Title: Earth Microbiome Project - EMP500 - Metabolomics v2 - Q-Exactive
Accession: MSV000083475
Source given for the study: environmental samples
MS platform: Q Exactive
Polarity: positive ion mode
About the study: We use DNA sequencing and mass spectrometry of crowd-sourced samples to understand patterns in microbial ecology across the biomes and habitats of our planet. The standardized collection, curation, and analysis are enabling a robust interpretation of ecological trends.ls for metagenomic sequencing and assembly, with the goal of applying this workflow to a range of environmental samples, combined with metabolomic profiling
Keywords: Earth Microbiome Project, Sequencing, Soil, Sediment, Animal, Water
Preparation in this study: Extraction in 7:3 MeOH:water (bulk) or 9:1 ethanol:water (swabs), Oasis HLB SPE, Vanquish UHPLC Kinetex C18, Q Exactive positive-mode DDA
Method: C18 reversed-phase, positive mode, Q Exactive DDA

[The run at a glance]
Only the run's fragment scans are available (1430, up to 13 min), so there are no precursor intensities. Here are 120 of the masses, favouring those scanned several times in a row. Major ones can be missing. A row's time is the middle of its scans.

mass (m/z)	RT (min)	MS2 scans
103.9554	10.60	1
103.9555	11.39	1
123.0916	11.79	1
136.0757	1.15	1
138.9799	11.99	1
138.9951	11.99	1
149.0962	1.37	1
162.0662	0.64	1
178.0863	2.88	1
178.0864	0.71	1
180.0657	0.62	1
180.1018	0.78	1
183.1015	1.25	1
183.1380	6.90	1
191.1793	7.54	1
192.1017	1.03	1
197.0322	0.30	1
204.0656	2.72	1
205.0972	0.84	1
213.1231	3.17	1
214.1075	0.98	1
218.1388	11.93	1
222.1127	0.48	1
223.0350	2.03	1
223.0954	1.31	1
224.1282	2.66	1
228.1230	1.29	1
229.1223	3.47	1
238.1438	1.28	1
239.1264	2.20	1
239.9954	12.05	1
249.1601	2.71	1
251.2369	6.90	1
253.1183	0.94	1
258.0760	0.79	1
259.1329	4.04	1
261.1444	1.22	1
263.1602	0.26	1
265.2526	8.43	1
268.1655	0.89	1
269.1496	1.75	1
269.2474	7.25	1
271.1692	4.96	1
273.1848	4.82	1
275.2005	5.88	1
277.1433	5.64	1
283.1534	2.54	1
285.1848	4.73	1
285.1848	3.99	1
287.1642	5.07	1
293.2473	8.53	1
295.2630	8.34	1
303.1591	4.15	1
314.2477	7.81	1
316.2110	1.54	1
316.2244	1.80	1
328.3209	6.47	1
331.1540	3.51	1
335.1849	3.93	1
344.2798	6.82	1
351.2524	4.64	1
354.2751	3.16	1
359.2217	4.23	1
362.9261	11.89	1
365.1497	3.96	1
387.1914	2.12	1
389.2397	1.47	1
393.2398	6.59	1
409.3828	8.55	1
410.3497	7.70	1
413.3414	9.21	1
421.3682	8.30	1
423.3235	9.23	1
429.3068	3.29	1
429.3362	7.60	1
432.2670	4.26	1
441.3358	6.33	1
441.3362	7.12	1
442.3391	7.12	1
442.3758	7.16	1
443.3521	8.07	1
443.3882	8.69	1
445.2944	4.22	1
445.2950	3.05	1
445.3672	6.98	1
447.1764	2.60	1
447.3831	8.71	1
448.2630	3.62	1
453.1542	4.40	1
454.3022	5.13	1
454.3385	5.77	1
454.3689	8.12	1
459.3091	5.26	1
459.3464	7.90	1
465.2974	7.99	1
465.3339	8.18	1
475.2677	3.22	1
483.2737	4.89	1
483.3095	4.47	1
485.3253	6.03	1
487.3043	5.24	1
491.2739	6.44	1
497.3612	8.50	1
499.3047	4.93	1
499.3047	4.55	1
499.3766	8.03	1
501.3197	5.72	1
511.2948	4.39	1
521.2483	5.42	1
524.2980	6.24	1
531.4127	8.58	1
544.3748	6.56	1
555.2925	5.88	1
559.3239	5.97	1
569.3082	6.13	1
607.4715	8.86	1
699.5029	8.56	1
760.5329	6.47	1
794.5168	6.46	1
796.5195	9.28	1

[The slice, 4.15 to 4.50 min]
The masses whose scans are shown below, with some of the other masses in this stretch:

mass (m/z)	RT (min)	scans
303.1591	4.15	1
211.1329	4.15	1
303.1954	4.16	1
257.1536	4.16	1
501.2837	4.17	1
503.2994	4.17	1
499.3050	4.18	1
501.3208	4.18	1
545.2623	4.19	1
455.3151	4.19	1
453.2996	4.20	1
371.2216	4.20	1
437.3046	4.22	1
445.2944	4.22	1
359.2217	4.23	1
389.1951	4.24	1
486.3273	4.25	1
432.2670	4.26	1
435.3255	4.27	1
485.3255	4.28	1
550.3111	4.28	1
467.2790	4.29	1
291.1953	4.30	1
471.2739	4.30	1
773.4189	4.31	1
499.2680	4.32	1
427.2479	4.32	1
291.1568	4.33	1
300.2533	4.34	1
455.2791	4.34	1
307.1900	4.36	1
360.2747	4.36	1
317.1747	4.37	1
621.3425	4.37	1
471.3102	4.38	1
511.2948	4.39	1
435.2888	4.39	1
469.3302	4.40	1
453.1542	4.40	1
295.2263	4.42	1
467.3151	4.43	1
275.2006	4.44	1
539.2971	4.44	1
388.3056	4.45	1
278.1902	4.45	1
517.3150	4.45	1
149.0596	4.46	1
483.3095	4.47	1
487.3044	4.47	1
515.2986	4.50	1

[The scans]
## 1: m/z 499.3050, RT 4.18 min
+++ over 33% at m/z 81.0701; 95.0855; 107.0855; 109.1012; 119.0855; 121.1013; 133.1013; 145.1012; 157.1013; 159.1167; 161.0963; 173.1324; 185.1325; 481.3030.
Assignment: Ion formula C30H43O6+; adduct and structure open. Estimated probability 1.00.
Peak assignments: 81.0701 C6H9+; 95.0855 C7H11+; 107.0855 C8H11+; 109.1012 C8H13+; 119.0855 C9H11+; 157.1013 C12H13+; 161.0963 C11H13O+; 185.1325 C14H17+

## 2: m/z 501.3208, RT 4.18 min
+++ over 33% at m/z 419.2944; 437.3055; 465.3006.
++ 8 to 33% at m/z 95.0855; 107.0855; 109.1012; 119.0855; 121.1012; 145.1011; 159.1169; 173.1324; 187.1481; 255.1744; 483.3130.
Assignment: C30H45O6+; most likely C30H44O6 as [M+H]+. No structure assigned. Estimated probability 0.88.
Peak assignments: 95.0855 C7H11+; 107.0855 C8H11+; 109.1012 C8H13+; 119.0855 C9H11+; 187.1481 C14H19+; 255.1744 C18H23O+; 419.2944 C29H39O2+; 437.3055 C29H41O3+; 465.3006 C30H41O4+

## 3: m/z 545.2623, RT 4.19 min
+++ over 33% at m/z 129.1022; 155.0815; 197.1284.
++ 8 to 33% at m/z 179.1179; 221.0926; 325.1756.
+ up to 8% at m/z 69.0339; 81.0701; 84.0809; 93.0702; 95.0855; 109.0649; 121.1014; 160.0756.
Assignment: Fragments with one fitting formula: 155.0815 C7H11N2O2+, 129.1022 C6H13N2O+, 84.0809 C5H10N+, 69.0339 C4H5O+. No formula scored well. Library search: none.

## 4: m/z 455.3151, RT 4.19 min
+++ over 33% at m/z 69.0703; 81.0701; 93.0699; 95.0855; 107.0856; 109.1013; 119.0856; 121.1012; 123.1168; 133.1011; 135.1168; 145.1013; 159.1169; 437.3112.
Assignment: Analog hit: enoxolone | CC1(C(=O)O)CCC2(C)CCC3(C)C(=CC(=O)C4C5(C)CCC(O)C(C)(C)C5CCC43C)C2C1 | [M+H-H2O]+ | delta +1.9793 | +O -CH2. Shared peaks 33, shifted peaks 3. That gives C29H43O4+. The formula is firmer than the structure.
Peak assignments: 69.0703 C5H9+; 81.0701 C6H9+; 93.0699 C7H9+; 95.0855 C7H11+; 107.0856 C8H11+; 109.1013 C8H13+; 119.0856 C9H11+

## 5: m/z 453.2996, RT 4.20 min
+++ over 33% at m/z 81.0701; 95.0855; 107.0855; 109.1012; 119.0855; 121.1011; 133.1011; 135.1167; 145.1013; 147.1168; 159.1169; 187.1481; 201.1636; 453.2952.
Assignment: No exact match. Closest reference: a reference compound, CC1(C(=O)O)CCC2(C)CCC3(C)C(=C2C1)CC(=O)C1C2(C)CCC(=O)C(C)(C)C2CCC13C ([M+H]+ 469.3312), shifted by -16.0313 (-CH4). 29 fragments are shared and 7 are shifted. Likely C29H40O4, observed as [M+H]+. The formula is firmer than the structure.
Peak assignments: 81.0701 C6H9+; 95.0855 C7H11+; 107.0855 C8H11+; 109.1012 C8H13+; 119.0855 C9H11+; 187.1481 C14H19+; 453.2952 precursor

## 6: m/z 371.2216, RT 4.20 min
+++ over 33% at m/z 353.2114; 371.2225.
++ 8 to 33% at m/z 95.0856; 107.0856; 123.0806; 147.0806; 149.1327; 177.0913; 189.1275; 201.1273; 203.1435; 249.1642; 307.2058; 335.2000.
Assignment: Ion formula C23H31O4+; adduct and structure open. Estimated probability 0.99.
Peak assignments: 95.0856 C7H11+; 107.0856 C8H11+; 123.0806 C8H11O+; 147.0806 C10H11O+; 149.1327 C11H17+; 177.0913 C11H13O2+; 189.1275 C13H17O+; 201.1273 C14H17O+; 203.1435 C14H19O+; 249.1642 C19H21+; 307.2058 C22H27O+; 335.2000 C23H27O2+; 353.2114 C23H29O3+; 371.2225 precursor

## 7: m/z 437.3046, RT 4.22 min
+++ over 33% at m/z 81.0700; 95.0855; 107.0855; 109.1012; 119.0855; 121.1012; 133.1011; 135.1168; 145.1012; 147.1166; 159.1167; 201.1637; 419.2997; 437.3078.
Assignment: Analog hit: enoxolone | CC1(C(=O)O)CCC2(C)CCC3(C)C(=CC(=O)C4C5(C)CCC(O)C(C)(C)C5CCC43C)C2C1 | [M+H-H2O]+ | delta -16.0313 | -CH4. (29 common, 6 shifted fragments) Ion formula C29H41O3+. The formula is firmer than the structure.
Peak assignments: 81.0700 C6H9+; 95.0855 C7H11+; 107.0855 C8H11+; 109.1012 C8H13+; 119.0855 C9H11+; 201.1637 C15H21+; 437.3078 precursor

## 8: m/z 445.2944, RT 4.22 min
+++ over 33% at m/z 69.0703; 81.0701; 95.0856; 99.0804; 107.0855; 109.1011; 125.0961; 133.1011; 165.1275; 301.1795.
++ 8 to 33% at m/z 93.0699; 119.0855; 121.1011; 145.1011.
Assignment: Formula candidates: C27H41O5+ 0.89. Assuming C27H41O5+: fragments: 301.1795 C19H25O3+, 165.1275 C11H17O+, 125.0961 C8H13O+, 119.0855 C9H11+, 109.1011 C8H13+, 107.0855 C8H11+, 99.0804 C6H11O+, 95.0856 C7H11+, 93.0699 C7H9+, 81.0701 C6H9+, 69.0703 C5H9+. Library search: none. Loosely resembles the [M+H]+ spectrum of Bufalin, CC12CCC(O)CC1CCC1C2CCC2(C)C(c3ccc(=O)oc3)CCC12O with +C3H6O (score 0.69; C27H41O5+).

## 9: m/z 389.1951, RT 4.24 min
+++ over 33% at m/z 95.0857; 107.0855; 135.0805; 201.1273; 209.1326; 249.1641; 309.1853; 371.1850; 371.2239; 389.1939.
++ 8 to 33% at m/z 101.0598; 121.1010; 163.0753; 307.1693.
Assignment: Best ion formula, uncertain: C22H29O6+. Estimated probability 0.84.
Peak assignments: 95.0857 C7H11+; 101.0598 C5H9O2+; 107.0855 C8H11+; 135.0805 C9H11O+; 163.0753 C10H11O2+; 201.1273 C14H17O+; 209.1326 C16H17+; 249.1641 C19H21+; 307.1693 C21H23O2+; 309.1853 C21H25O2+; 371.1850 C22H27O5+; 389.1939 precursor

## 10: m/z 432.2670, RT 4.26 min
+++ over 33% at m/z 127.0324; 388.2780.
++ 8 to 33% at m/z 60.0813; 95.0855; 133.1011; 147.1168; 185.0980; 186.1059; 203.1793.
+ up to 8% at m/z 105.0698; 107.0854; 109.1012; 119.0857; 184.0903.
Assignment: Mass differences fit CO2 to 388.2780. Fragments with one fitting formula: 119.0857 C9H11+, 109.1012 C8H13+, 107.0854 C8H11+, 105.0698 C8H9+, 95.0855 C7H11+, 60.0813 C3H10N+. Formula candidates: C24H38N3O2S+ 0.08. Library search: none.

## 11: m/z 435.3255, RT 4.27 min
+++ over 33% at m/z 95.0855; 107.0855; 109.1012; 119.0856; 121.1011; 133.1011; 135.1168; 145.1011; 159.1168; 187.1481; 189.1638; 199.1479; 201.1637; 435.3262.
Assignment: Ion formula C30H43O2+; adduct and structure open. Estimated probability 1.00.
Peak assignments: 95.0855 C7H11+; 107.0855 C8H11+; 109.1012 C8H13+; 119.0856 C9H11+; 187.1481 C14H19+; 189.1638 C14H21+; 199.1479 C15H19+; 201.1637 C15H21+; 435.3262 precursor

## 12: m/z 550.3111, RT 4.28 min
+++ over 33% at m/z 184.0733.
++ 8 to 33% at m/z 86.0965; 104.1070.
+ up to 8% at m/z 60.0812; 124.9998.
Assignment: Ion formula C26H49NO9P+; adduct and structure open. Estimated probability 0.93. Class: Glycerophospholipids.
Peak assignments: 86.0965 C5H12N+; 104.1070 C5H14NO+; 124.9998 C2H6O4P+; 184.0733 C5H15NO4P+

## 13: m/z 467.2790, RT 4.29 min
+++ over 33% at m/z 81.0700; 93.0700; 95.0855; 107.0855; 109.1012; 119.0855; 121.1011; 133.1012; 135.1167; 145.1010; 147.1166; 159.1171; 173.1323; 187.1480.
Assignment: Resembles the [M+H]+ spectrum of a known compound (C#CCOC(=O)C1(C)CCC2(C)CCC3(C)C(=C2C1)CC(=O)C1C2(C)CCC(OC(C)=O)C(C)(C)C2CCC13C, m/z 551.3731); the precursor differs by -C6H12. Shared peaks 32, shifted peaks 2. Formula C29H38O5, [M+H]+. The formula is firmer than the structure.
Peak assignments: 81.0700 C6H9+; 93.0700 C7H9+; 95.0855 C7H11+; 107.0855 C8H11+; 109.1012 C8H13+; 119.0855 C9H11+; 187.1480 C14H19+

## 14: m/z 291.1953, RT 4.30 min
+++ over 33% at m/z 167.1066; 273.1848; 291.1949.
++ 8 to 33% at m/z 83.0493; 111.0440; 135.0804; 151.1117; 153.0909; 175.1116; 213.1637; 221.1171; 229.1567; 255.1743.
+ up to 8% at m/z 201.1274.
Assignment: Ion formula C18H27O3+; adduct and structure open. Estimated probability 1.00.
Peak assignments: 83.0493 C5H7O+; 111.0440 C6H7O2+; 135.0804 C9H11O+; 151.1117 C10H15O+; 153.0909 C9H13O2+; 167.1066 C10H15O2+; 175.1116 C12H15O+; 201.1274 C14H17O+; 213.1637 C16H21+; 221.1171 C13H17O3+; 255.1743 C18H23O+; 273.1848 C18H25O2+; 291.1949 precursor

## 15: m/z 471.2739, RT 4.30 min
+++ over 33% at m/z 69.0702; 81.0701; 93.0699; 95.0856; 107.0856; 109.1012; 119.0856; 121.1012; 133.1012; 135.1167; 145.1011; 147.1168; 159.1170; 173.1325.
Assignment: Ion formula C28H39O6+; adduct and structure open. Estimated probability 0.99.
Peak assignments: 69.0702 C5H9+; 81.0701 C6H9+; 93.0699 C7H9+; 95.0856 C7H11+; 107.0856 C8H11+; 109.1012 C8H13+; 119.0856 C9H11+

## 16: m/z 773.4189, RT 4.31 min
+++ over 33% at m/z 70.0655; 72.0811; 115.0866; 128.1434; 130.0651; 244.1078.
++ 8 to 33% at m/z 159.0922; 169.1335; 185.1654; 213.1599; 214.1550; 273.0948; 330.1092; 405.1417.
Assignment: Fragments with one fitting formula: 169.1335 C9H17N2O+, 130.0651 C9H8N+, 128.1434 C8H18N+, 115.0866 C5H11N2O+, 72.0811 C4H10N+, 70.0655 C4H8N+. Commonly read as 130.0651 (indole methylene), 70.0655 (proline immonium), though other structures fit. No formula scored well. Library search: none.

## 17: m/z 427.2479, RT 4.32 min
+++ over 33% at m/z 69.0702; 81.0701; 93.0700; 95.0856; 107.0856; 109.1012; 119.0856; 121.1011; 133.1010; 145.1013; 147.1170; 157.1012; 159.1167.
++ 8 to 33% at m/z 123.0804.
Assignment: Formula candidates: C26H35O5+ 0.90. Assuming C26H35O5+: fragments: 157.1012 C12H13+, 123.0804 C8H11O+, 119.0856 C9H11+, 109.1012 C8H13+, 107.0856 C8H11+, 95.0856 C7H11+, 93.0700 C7H9+, 81.0701 C6H9+, 69.0702 C5H9+. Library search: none.

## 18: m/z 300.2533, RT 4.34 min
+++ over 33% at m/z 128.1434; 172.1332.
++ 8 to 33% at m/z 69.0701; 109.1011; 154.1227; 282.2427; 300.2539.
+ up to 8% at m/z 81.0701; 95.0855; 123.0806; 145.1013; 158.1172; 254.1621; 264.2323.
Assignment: C17H34NO3+; most likely C17H33NO3 as [M+H]+. No structure assigned. Estimated probability 0.82.
Peak assignments: 69.0701 C5H9+; 81.0701 C6H9+; 95.0855 C7H11+; 109.1011 C8H13+; 123.0806 C8H11O+; 128.1434 C8H18N+; 154.1227 C9H16NO+; 158.1172 C8H16NO2+; 172.1332 C9H18NO2+; 264.2323 C17H30NO+; 282.2427 C17H32NO2+; 300.2539 precursor

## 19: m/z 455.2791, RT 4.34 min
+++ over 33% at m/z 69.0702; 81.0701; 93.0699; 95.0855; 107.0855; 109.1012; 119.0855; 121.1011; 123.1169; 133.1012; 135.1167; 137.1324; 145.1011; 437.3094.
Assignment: Best ion formula, uncertain: C28H39O5+. Estimated probability 0.90.
Peak assignments: 69.0702 C5H9+; 81.0701 C6H9+; 93.0699 C7H9+; 95.0855 C7H11+; 107.0855 C8H11+; 109.1012 C8H13+; 119.0855 C9H11+; 137.1324 C10H17+

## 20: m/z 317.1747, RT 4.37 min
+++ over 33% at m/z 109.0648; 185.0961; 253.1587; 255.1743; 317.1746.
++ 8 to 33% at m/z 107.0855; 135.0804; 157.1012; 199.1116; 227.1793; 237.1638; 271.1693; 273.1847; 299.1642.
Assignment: C19H25O4+; most likely C19H24O4 as [M+H]+. No structure assigned. Estimated probability 0.82.
Possible structures for C19H24O4 [M+H]+ (probability): C=CC1(C)C=C2C(=O)OC(=O)C3=C(CCCC3(C)C)C2(O)CC1 (0.32); CC1CCCC2CCC34C(=O)OC(CC3C)C3C(=O)C1=C2C34O (in silico) (0.03); CC1(C)CCCC2=C1CC(=O)C1(C)C3=C(CC(O)C21)C(=O)OC3 (0.03); none of these (0.62)
Peak assignments: 107.0855 C8H11+; 109.0648 C7H9O+; 135.0804 C9H11O+; 157.1012 C12H13+; 185.0961 C13H13O+; 199.1116 C14H15O+; 227.1793 C17H23+; 237.1638 C18H21+; 253.1587 C18H21O+; 255.1743 C18H23O+; 271.1693 C18H23O2+; 273.1847 C18H25O2+; 299.1642 C19H23O3+; 317.1746 precursor

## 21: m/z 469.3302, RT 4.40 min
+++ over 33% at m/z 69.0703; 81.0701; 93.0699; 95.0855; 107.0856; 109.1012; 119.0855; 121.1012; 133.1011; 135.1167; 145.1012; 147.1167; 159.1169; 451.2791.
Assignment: C30H45O4+; most likely C30H44O4 as [M+H]+. No structure assigned. Estimated probability 0.77. Class: Prenol lipids.
Possible structures for C30H44O4 [M+H]+ (probability): CC1(C(=O)O)CCC2(C)CCC3(C)C(=C2C1)CC(=O)C1C2(C)CCC(=O)C(C)(C)C2CCC13C (0.07); CC1(C)CCC23CCC4(C)C(CCC5C6(C)CC(=O)C(=O)C(C)(C)C6CCC54C)C2C1OC3=O (0.03); none of these (0.90)
Peak assignments: 69.0703 C5H9+; 81.0701 C6H9+; 93.0699 C7H9+; 95.0855 C7H11+; 107.0856 C8H11+; 109.1012 C8H13+; 119.0855 C9H11+

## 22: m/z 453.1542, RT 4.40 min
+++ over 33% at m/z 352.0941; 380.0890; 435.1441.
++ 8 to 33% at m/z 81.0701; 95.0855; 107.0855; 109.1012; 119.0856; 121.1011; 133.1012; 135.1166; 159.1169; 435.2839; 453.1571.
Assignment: Best ion formula, uncertain: C25H25O8+. Estimated probability 0.55.
Peak assignments: 81.0701 C6H9+; 95.0855 C7H11+; 107.0855 C8H11+; 109.1012 C8H13+; 119.0856 C9H11+; 352.0941 C20H16O6+•; 380.0890 C21H16O7+•; 435.1441 C25H23O7+; 453.1571 precursor

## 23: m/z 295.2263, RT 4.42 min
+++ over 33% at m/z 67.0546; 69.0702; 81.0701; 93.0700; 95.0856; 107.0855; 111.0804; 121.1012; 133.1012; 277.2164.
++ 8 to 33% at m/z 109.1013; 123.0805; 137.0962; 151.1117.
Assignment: C18H30O3, seen as [M+H]+: FA 18:3;O. Compound class: fatty acid.
Peak assignments: 67.0546 C5H7+; 69.0702 C5H9+; 81.0701 C6H9+; 93.0700 C7H9+; 95.0856 C7H11+; 107.0855 C8H11+; 109.1013 C8H13+; 123.0805 C8H11O+; 137.0962 C9H13O+; 151.1117 C10H15O+; 277.2164 C18H29O2+

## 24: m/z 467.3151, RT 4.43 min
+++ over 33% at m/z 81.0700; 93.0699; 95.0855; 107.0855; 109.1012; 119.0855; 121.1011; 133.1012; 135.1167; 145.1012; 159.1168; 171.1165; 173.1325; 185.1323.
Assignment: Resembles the [M+H]+ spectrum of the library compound (CC1(C(=O)O)CCC2(C)CCC3(C)C(=C2C1)CC(=O)C1C2(C)CCC(=O)C(C)(C)C2CCC13C, m/z 469.3312); the precursor differs by -H2. (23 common, 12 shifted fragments) So [M+H]+ of C30H42O4. Suggests two fewer hydrogens (one more ring or double bond). Treat the relationship as a lead only.
Peak assignments: 81.0700 C6H9+; 93.0699 C7H9+; 95.0855 C7H11+; 107.0855 C8H11+; 109.1012 C8H13+; 119.0855 C9H11+; 171.1165 C13H15+; 185.1323 C14H17+

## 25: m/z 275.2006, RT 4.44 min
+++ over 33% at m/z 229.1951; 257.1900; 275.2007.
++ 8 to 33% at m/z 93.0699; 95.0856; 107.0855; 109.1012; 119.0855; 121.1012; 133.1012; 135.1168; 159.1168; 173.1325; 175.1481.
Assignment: Ion formula C18H27O2+; adduct and structure open. Estimated probability 1.00.
Peak assignments: 93.0699 C7H9+; 95.0856 C7H11+; 107.0855 C8H11+; 109.1012 C8H13+; 119.0855 C9H11+; 175.1481 C13H19+; 229.1951 C17H25+; 257.1900 C18H25O+; 275.2007 precursor

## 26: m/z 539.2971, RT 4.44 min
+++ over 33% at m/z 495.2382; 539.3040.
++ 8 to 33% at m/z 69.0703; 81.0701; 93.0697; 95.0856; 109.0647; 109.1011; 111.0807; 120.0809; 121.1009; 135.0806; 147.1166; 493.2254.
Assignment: Fragments with one fitting formula: 135.0806 C9H11O+, 120.0809 C8H10N+, 111.0807 C7H11O+, 109.1011 C8H13+, 109.0647 C7H9O+, 95.0856 C7H11+, 93.0697 C7H9+, 81.0701 C6H9+, 69.0703 C5H9+. Commonly read as 120.0809 (phenylalanine immonium), though other structures fit. No formula scored well. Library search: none.

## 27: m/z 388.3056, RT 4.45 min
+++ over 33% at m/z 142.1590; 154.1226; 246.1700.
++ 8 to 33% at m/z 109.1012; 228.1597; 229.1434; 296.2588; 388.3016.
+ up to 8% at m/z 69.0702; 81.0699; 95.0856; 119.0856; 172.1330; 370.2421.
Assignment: C21H42NO5+; most likely C21H41NO5 as [M+H]+. No structure assigned. Estimated probability 0.76.
Peak assignments: 69.0702 C5H9+; 81.0699 C6H9+; 95.0856 C7H11+; 109.1012 C8H13+; 119.0856 C9H11+; 142.1590 C9H20N+; 154.1226 C9H16NO+; 172.1330 C9H18NO2+; 228.1597 C12H22NO3+; 229.1434 C12H21O4+; 246.1700 C12H24NO4+; 296.2588 C18H34NO2+; 388.3016 precursor

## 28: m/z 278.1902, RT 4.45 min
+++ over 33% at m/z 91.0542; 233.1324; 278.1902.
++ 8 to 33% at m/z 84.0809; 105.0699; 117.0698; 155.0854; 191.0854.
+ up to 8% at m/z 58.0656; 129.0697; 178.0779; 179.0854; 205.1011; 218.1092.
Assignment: Putatively Amitriptyline (C20H23N, [M+H]+): CN(C)CCC=C1c2ccccc2CCc2ccccc21 No standard was run, so an isomer is possible. (Dibenzocycloheptenes).
Peak assignments: 58.0656 C3H8N+ dimethyliminium; 84.0809 C5H10N+; 91.0542 C7H7+ benzyl/tropylium; 105.0699 C8H9+; 117.0698 C9H9+; 129.0697 C10H9+; 155.0854 C12H11+; 179.0854 C14H11+; 191.0854 C15H11+; 205.1011 C16H13+; 218.1092 C17H14+•; 233.1324 C18H17+; 278.1902 precursor

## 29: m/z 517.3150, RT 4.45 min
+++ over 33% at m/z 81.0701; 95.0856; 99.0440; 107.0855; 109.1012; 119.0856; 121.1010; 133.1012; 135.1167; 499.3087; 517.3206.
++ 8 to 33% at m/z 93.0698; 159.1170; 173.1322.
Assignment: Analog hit: carbenoxolone | CC1(C(=O)O)CCC2(C)CCC3(C)C(=CC(=O)C4C5(C)CCC(OC(=O)CCC(=O)O)C(C)(C)C5CCC43C)C2C1 | [M+H]+ | delta -54.0470 | -C4H6. 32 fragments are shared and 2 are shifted. Formula C30H44O7, [M+H]+. Treat the relationship as a lead only.
Peak assignments: 81.0701 C6H9+; 93.0698 C7H9+; 95.0856 C7H11+; 107.0855 C8H11+; 109.1012 C8H13+; 119.0856 C9H11+; 517.3206 precursor

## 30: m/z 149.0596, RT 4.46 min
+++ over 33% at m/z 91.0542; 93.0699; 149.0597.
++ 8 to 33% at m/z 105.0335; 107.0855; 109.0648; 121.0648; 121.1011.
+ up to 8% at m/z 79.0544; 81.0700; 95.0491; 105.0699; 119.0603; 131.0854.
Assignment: Ion formula C9H9O2+; adduct and structure open. Estimated probability 1.00.
Peak assignments: 79.0544 C6H7+; 91.0542 C7H7+; 93.0699 C7H9+; 95.0491 C6H7O+; 105.0335 C7H5O+; 105.0699 C8H9+; 121.0648 C8H9O+; 149.0597 precursor

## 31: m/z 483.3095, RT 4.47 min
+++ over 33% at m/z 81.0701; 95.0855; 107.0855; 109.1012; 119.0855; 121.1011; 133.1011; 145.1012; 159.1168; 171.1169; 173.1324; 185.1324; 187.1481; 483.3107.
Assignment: Ion formula C30H43O5+; adduct and structure open. Estimated probability 0.99.
Peak assignments: 81.0701 C6H9+; 95.0855 C7H11+; 107.0855 C8H11+; 109.1012 C8H13+; 119.0855 C9H11+; 171.1169 C13H15+; 185.1324 C14H17+; 187.1481 C14H19+; 483.3107 precursor

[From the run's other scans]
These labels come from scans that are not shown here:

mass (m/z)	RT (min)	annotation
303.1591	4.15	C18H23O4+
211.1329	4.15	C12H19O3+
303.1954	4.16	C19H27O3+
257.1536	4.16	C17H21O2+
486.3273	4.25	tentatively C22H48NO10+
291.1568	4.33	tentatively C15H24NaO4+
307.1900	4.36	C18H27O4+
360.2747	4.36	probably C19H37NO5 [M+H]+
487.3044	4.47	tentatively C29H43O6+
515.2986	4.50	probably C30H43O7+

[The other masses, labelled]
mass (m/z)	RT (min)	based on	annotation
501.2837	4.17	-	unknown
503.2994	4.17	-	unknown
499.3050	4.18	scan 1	C30H43O6+
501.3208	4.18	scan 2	probably C30H44O6 [M+H]+
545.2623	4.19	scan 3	unknown
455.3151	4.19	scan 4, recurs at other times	C29H43O4+ (perhaps background, or a peak's tail)
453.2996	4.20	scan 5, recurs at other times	probably C29H40O4 [M+H]+ (perhaps background, or a peak's tail)
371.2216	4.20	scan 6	C23H31O4+
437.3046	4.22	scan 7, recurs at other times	C29H41O3+ (perhaps background, or a peak's tail)
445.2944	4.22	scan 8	unknown
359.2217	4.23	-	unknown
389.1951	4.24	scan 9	tentatively C22H29O6+
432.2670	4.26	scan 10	unknown
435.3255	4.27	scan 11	C30H43O2+
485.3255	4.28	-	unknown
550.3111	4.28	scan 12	C26H49NO9P+
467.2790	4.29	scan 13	probably C29H38O5 [M+H]+
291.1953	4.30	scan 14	C18H27O3+
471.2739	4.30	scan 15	C28H39O6+
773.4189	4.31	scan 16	unknown
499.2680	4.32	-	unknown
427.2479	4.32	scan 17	unknown
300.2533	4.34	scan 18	probably C17H33NO3 [M+H]+
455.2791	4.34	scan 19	tentatively C28H39O5+
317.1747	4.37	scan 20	probably C19H24O4 [M+H]+
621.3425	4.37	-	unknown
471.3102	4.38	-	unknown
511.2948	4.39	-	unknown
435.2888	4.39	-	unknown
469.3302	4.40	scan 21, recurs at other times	probably C30H44O4 [M+H]+ (perhaps background, or a peak's tail)
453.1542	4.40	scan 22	tentatively C25H25O8+
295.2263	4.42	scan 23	putatively FA 18:3;O, C18H30O3 [M+H]+
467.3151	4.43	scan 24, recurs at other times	probably C30H42O4 [M+H]+ (perhaps background, or a peak's tail)
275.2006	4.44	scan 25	C18H27O2+
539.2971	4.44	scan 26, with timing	probably [M+Na]+ of the molecule that gives 517.3150 (C30H44O7)
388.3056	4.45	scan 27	probably C21H41NO5 [M+H]+
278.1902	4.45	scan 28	putatively Amitriptyline, C20H23N [M+H]+
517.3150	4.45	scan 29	probably C30H44O7 [M+H]+
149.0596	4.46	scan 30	C9H9O2+
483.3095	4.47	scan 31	C30H43O5+

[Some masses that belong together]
- At 4.45 min, 2 masses probably come from one molecule, C30H44O7: 517.3150 [M+H]+ and 539.2971 [M+Na]+.